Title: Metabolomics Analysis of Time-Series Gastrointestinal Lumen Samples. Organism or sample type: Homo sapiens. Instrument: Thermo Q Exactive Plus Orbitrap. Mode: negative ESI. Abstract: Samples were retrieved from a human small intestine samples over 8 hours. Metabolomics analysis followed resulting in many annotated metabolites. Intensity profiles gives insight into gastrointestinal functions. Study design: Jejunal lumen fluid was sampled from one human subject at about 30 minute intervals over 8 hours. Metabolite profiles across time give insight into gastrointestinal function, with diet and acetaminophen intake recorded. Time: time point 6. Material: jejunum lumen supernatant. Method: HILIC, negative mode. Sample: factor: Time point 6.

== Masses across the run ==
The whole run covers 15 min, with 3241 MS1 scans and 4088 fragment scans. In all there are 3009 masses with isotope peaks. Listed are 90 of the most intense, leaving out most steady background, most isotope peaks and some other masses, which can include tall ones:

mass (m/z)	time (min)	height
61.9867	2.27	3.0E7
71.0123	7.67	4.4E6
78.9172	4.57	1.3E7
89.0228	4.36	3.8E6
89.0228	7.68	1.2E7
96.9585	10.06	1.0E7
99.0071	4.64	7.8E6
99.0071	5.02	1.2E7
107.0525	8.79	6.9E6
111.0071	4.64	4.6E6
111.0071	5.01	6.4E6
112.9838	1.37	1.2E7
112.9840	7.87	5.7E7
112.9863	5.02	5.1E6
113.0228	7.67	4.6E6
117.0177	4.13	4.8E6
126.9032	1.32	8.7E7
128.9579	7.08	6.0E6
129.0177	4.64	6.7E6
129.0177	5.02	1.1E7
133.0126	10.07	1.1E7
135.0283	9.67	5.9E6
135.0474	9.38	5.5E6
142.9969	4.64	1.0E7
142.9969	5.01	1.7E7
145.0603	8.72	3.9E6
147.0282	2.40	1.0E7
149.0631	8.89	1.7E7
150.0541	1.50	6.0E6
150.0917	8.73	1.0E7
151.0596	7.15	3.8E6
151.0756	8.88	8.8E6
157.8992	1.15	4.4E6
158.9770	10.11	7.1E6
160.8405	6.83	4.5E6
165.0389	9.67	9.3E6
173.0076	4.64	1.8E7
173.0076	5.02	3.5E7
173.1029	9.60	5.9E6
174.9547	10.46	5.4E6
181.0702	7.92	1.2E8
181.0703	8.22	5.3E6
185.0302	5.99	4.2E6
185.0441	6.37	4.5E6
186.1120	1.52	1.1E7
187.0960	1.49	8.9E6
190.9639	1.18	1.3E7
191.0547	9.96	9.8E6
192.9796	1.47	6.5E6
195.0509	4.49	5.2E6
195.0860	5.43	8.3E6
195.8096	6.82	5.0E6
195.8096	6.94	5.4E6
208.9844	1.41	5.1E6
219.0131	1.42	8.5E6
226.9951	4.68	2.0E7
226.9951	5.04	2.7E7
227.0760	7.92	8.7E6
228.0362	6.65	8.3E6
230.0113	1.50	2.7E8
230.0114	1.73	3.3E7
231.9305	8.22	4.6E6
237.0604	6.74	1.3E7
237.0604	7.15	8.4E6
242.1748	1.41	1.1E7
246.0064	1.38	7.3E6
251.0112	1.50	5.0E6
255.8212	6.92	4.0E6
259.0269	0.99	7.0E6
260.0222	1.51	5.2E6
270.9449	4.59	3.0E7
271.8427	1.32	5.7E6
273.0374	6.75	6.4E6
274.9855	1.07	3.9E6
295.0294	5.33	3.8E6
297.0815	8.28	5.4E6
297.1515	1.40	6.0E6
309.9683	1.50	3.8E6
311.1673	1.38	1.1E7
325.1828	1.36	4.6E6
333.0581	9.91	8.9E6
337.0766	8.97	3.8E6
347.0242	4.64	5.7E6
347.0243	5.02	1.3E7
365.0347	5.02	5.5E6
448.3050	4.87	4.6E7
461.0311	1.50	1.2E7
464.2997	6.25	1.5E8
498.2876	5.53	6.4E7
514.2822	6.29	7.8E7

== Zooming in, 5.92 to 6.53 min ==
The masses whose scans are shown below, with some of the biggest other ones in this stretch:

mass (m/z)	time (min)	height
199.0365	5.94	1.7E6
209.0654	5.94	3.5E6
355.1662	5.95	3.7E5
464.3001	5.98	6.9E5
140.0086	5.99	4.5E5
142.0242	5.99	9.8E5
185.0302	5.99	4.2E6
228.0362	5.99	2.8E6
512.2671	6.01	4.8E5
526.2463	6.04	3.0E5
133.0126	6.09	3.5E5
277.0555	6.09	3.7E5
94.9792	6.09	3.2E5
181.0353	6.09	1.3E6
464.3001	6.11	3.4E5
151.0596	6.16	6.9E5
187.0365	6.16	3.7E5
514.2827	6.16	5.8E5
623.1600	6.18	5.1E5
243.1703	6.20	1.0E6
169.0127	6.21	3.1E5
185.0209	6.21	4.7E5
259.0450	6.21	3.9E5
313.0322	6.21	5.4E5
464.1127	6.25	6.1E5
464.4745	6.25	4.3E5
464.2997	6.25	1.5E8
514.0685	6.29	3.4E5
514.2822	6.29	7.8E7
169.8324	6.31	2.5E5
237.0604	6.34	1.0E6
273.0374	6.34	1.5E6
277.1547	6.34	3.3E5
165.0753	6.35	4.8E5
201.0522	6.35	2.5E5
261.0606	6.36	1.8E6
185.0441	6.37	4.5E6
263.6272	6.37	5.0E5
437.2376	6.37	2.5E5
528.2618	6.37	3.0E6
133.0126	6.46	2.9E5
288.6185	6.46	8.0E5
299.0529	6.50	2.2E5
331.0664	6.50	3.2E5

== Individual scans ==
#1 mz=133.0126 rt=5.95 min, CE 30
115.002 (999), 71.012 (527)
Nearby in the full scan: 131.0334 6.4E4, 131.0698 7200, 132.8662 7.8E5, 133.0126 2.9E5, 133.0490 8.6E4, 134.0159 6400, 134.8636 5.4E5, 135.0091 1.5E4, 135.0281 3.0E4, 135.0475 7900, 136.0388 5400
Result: The ion is C4H5O5-. The spectrum may be mixed.
Peak formulas, by exact mass: 71.012 C3H3O2- (loss of CH2O3) | 115.002 C4H3O4- (loss of H2O)

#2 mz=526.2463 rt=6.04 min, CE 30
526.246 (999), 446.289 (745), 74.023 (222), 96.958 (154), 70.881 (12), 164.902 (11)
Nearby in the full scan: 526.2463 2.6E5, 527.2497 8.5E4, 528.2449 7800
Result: Ion C26H40NO8S-, likely [M-H]- of C26H41NO8S; structure open. Likely class: Steroids and steroid derivatives.
Peak formulas, by exact mass: 74.023 C2H4NO2- | 96.958 HO4S- | 446.289 C26H40NO5- (loss of SO3) | 526.246 C26H40NO8S- (precursor)
Chance of each structure for C26H41NO8S [M-H]-: CC(CCC(=O)NCC(=O)O)C1CCC2C3C(=O)CC4CC(OS(=O)(=O)O)CCC4(C)C3CCC12C (in silico) (11%) | not listed (89%)

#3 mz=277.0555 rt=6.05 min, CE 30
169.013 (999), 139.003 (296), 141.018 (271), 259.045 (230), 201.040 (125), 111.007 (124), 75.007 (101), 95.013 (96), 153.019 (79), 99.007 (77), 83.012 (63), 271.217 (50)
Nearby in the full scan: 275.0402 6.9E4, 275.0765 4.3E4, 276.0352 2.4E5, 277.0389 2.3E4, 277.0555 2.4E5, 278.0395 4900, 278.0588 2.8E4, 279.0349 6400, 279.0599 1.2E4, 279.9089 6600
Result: Tentative composition C10H13O9-.
Peak formulas, by exact mass: 75.007 C2H3O3- | 83.012 C4H3O2- | 95.013 C5H3O2- | 99.007 C4H3O3- | 111.007 C5H3O3- | 141.018 C6H5O4- | 153.019 C7H5O4- | 169.013 C7H5O5- | 201.040 C8H9O6- (loss of C2H4O3) | 259.045 C10H11O8- (loss of H2O)

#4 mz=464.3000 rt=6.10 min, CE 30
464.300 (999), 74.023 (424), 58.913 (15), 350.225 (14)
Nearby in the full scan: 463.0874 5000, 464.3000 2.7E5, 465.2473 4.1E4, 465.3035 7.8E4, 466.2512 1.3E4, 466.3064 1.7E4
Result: Tentative composition C26H42NO6-. Likely class: Steroids and steroid derivatives.
Peak formulas, by exact mass: 74.023 C2H4NO2- | 464.300 C26H42NO6- (precursor)
Chance of each structure for C26H43NO6 [M-H]-: CC(CCC(=O)NCC(=O)O)C1CCC2C3CC(O)C4C(O)CCCC4(C)C3CC(O)C12C (23%) | CC(CCC(=O)NCC(=O)O)C1CCC2C3C(O)CC4CC(O)CCC4(C)C3CC(C)C12O (4%) | CC(CCC(=O)NCC(=O)O)C1CCC2C3CC(O)C4CC(O)CCC4(C)C3CC(O)C12C (4%) | glycohyocholic acid, CC(CCC(=O)NCC(=O)O)C1CCC2C3C(O)C(O)C4CC(O)CCC4(C)C3CCC12C (3%) | not listed (66%)

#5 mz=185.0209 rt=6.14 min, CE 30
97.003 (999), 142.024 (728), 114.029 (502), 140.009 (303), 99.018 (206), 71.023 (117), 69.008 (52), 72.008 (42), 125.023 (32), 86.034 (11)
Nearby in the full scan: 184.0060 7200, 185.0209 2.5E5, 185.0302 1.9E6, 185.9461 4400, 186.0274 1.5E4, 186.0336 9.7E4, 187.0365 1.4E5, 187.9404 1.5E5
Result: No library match. No confident formula. Low-mass fragments fit 71.023 C2H3N2O-, 69.008 C2HN2O-. The spectrum may be mixed.

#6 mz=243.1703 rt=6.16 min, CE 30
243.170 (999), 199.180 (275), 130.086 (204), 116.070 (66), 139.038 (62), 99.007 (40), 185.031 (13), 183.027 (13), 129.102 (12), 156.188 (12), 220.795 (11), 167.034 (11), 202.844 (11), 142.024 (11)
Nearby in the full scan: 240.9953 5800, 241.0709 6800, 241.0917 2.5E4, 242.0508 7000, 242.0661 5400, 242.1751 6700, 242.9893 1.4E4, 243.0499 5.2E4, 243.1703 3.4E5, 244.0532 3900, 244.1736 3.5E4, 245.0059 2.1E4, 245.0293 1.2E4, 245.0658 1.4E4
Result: Ion C12H23N2O3-, likely [M-H]- of C12H24N2O3; structure open. Likely class: Carboxylic acids and derivatives.
Peak formulas, by exact mass: 99.007 C4H3O3- | 116.070 C5H10NO2- | 129.102 C6H13N2O- | 130.086 C6H12NO2- | 199.180 C11H23N2O- (loss of CO2) | 243.170 C12H23N2O3- (precursor)

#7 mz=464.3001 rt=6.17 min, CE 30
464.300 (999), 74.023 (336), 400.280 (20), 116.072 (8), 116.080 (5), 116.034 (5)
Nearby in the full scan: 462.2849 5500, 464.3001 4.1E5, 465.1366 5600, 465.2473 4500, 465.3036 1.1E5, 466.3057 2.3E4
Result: Ion C26H42NO6-, likely [M-H]- of C26H43NO6; structure open. Likely class: Steroids and steroid derivatives.
Peak formulas, by exact mass: 74.023 C2H4NO2- | 400.280 C25H38NO3- (loss of CH2O2 + H2O) | 464.300 C26H42NO6- (precursor)
Chance of each structure for C26H43NO6 [M-H]-: glycohyocholic acid, CC(CCC(=O)NCC(=O)O)C1CCC2C3C(O)C(O)C4CC(O)CCC4(C)C3CCC12C (10%) | CC(CCC(=O)NCC(=O)O)C1CCC2C3CC(O)C4CC(O)CCC4(C)C3CC(O)C12C (9%) | glycocholic acid, CC(CCC(=O)NCC(=O)O)C1CCC2C3C(O)CC4CC(O)CCC4(C)C3CC(O)C12C (7%) | CC(CCC(=O)NCC(=O)O)C1CCC2C3(O)CCC4CC(O)CCC4(C)C3CC(O)C12C (5%) | not listed (69%)

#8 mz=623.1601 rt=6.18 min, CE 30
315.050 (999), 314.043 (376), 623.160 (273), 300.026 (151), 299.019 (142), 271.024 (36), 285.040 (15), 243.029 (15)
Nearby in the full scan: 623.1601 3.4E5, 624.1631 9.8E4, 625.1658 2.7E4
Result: [M-H]- of isorhamnetin-3-O-rutinoside (C28H32O16); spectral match. COc1cc(-c2oc3cc(O)cc(O)c3c(=O)c2OC2OC(COC3OC(C)C(O)C(O)C3O)C(O)C(O)C2O)ccc1O Ambiguous: COc1cc(-c2oc3cc(O)cc(O)c3c(=O)c2OCC2OC(OC3OC(C)C(O)C(O)C3O)C(O)C(O)C2O)ccc1O fits too. Compound class: Phenylpropanoids and polyketides / Flavonoids.
Peak formulas, by exact mass: 243.029 C13H7O5- | 623.160 C28H31O16- (precursor)

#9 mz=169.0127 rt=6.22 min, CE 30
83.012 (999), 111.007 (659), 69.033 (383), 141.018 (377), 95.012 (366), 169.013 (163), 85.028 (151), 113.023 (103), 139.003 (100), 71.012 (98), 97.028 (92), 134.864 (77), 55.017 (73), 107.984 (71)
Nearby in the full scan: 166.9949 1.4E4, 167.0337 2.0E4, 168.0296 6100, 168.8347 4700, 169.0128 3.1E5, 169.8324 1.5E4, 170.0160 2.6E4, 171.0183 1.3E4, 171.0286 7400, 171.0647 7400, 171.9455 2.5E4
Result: The ion is C7H5O5-.
Peak formulas, by exact mass: 55.017 C3H3O- | 69.033 C4H5O- (loss of C3O4) | 71.012 C3H3O2- (loss of C4H2O3) | 83.012 C4H3O2- (loss of C3H2O3) | 85.028 C4H5O2- (loss of C3O3) | 95.012 C5H3O2- (loss of C2H2O3) | 97.028 C5H5O2- (loss of C2O3) | 111.007 C5H3O3- (loss of C2H2O2) | 113.023 C5H5O3- (loss of C2O2) | 141.018 C6H5O4- (loss of CO) | 169.013 C7H5O5- (precursor)

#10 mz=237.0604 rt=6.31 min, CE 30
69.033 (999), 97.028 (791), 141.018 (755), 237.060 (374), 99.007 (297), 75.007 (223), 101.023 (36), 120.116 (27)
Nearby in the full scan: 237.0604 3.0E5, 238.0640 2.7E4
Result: Ion C8H13O8-, likely [M-H]- of C8H14O8; structure open.
Peak formulas, by exact mass: 69.033 C4H5O- | 75.007 C2H3O3- | 97.028 C5H5O2- | 99.007 C4H3O3- | 141.018 C6H5O4- | 237.060 C8H13O8- (precursor)
Chance of each structure for C8H14O8 [M-H]-: O=C1OC(C(O)C(O)C(O)CO)C(O)C1O (8%) | O=C(O)C(=O)CC(O)C(O)C(O)C(O)CO (5%) | 1,2,3,6,7,8-hexahydroxyoctane-4,5-dione, O=C(C(=O)C(O)C(O)CO)C(O)C(O)CO (5%) | O=C(O)CC(C(=O)O)C(O)C(O)C(O)CO (in silico) (4%) | not listed (78%)

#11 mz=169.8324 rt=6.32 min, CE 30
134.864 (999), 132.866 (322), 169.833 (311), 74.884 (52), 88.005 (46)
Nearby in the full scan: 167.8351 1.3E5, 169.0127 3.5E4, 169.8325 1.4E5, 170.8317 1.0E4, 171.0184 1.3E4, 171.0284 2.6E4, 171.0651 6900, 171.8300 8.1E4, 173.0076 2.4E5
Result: Likely inorganic or metal-containing ion.

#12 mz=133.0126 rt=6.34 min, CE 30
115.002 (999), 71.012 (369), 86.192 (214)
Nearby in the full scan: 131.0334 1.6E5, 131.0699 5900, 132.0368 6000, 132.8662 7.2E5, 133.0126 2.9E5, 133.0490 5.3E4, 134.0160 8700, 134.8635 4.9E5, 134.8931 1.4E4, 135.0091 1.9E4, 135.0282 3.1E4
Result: The ion is C4H5O5-. The spectrum may be mixed.
Peak formulas, by exact mass: 71.012 C3H3O2- (loss of CH2O3) | 115.002 C4H3O4- (loss of H2O)

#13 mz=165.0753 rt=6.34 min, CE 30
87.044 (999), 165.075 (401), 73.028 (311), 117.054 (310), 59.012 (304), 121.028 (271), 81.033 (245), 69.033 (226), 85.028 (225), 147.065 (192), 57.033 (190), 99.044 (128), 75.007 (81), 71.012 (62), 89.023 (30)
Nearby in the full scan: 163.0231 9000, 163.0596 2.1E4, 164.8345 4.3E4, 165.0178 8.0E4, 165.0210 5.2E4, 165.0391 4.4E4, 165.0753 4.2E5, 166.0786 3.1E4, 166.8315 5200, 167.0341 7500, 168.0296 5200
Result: Ion C6H13O5-, likely [M-H]- of C6H14O5; structure open.
Peak formulas, by exact mass: 57.033 C3H5O- | 59.012 C2H3O2- | 69.033 C4H5O- | 71.012 C3H3O2- | 73.028 C3H5O2- (loss of C3H8O3) | 75.007 C2H3O3- (loss of C4H10O2) | 81.033 C5H5O- | 85.028 C4H5O2- | 87.044 C4H7O2- (loss of C2H6O3) | 99.044 C5H7O2- | 117.054 C5H9O3- (loss of CH4O2) | 147.065 C6H11O4- (loss of H2O) | 165.075 C6H13O5- (precursor)
Chance of each structure for C6H14O5 [M-H]-: 2,3-bis(hydroxymethyl)butane-1,2,4-triol, OCC(CO)C(O)(CO)CO (7%) | 2-(hydroxymethyl)pentane-1,2,4,5-tetrol, OCC(O)CC(O)(CO)CO (3%) | not listed (90%)

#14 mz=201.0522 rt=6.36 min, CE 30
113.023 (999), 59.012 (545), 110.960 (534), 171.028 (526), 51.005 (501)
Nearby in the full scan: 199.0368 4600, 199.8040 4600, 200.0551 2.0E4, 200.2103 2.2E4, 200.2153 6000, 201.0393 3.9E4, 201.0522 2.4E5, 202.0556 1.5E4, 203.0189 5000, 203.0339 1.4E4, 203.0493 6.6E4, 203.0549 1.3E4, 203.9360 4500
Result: Elutes with scan 13, and the two masses fit one molecule, C6H14O5, as [M-H]- there and [M+Cl]- here. That would make the ion C6H14ClO5-.

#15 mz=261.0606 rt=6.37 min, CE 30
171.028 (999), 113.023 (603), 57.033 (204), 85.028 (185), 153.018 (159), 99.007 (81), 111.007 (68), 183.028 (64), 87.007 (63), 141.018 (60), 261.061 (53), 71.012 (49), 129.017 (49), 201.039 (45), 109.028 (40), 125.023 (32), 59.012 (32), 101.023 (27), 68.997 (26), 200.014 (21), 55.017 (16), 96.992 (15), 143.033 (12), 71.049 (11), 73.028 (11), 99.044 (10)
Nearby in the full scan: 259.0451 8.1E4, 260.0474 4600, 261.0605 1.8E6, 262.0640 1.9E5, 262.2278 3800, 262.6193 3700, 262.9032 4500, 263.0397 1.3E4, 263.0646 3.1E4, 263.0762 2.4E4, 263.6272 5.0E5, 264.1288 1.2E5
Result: Ion C10H13O8-, likely [M-H]- of C10H14O8; structure open.
Peak formulas, by exact mass: 57.033 C3H5O- | 71.012 C3H3O2- | 85.028 C4H5O2- | 87.007 C3H3O3- | 99.007 C4H3O3- | 111.007 C5H3O3- | 113.023 C5H5O3- | 129.017 C5H5O4- | 141.018 C6H5O4- | 153.018 C7H5O4- | 171.028 C7H7O5- (loss of C3H6O3) | 183.028 C8H7O5- (loss of C2H6O3) | 201.039 C8H9O6- (loss of C2H4O2) | 261.061 C10H13O8- (precursor)

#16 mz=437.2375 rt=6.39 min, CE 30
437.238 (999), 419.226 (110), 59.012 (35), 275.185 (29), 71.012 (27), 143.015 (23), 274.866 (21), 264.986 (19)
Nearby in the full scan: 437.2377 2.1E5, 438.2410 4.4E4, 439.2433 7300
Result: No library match. Ranked ion formulas (unconfirmed): C24H37O5S-, score 0.13. Precursor loses H2O to 419.226, C6H10O5 to 275.185. Low-mass fragments fit 71.012 C3H3O2-, 59.012 C2H3O2-.

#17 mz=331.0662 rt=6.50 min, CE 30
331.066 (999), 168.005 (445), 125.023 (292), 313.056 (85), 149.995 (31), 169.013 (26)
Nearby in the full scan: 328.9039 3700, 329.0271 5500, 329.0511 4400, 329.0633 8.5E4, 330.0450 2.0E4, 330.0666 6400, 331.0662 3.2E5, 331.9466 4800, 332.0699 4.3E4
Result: Ion C13H15O10-, likely [M-H]- of C13H16O10; structure open.
Peak formulas, by exact mass: 125.023 C6H5O3- | 169.013 C7H5O5- | 313.056 C13H13O9- (loss of H2O) | 331.066 C13H15O10- (precursor)

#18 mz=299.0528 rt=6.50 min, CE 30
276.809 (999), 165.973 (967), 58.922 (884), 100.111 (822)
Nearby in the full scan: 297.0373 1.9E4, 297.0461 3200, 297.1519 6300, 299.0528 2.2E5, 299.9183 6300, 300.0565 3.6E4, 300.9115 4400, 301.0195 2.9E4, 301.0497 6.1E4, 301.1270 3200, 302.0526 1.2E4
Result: Likely inorganic or metal-containing ion.

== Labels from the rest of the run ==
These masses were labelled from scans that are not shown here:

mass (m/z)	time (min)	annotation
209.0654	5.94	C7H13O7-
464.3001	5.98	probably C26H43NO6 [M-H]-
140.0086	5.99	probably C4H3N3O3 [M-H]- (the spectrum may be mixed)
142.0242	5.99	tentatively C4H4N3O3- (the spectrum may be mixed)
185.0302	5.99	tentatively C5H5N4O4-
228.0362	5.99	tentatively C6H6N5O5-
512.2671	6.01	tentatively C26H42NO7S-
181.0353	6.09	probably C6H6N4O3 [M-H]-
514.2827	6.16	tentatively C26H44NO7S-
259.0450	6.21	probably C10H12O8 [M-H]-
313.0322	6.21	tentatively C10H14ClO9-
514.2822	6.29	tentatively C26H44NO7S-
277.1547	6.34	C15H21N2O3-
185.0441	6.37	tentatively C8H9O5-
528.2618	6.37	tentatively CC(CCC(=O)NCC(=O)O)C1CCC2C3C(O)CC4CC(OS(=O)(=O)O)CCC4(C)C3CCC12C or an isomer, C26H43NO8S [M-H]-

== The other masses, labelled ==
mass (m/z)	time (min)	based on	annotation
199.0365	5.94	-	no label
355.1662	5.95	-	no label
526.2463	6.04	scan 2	probably C26H41NO8S [M-H]-
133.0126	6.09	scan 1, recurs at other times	C4H5O5- (the spectrum may be mixed) (perhaps background, or a peak's tail)
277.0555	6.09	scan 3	tentatively C10H13O9-
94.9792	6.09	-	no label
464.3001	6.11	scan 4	tentatively C26H42NO6-
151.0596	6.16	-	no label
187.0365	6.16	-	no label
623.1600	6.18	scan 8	putatively isorhamnetin-3-O-rutinoside or an isomer, C28H32O16 [M-H]-
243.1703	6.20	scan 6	probably C12H24N2O3 [M-H]-
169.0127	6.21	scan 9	C7H5O5-
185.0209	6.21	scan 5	no label
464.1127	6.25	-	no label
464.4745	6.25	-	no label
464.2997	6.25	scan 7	probably C26H43NO6 [M-H]-
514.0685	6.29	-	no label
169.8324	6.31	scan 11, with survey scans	probably an isotope peak of 167.8352
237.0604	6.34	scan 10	probably C8H14O8 [M-H]-
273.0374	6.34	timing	probably [M+Cl]- of the molecule that gives 237.0604 (C8H14O8)
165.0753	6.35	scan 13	probably C6H14O5 [M-H]-
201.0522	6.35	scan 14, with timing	probably [M+Cl]- of the molecule that gives 165.0753 (C6H14O5)
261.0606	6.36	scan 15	probably C10H14O8 [M-H]-
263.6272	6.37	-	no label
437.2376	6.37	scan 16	no label
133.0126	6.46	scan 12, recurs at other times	C4H5O5- (the spectrum may be mixed) (perhaps background, or a peak's tail)
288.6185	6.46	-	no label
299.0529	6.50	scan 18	probably an inorganic or metal-containing ion
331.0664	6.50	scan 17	probably C13H16O10 [M-H]-

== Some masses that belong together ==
- At 6.34 min, 2 masses probably come from one molecule, C8H14O8: 237.0604 [M-H]- and 273.0374 [M+Cl]-.
- At 6.35 min, 2 masses probably come from one molecule, C6H14O5: 165.0753 [M-H]- and 201.0522 [M+Cl]-.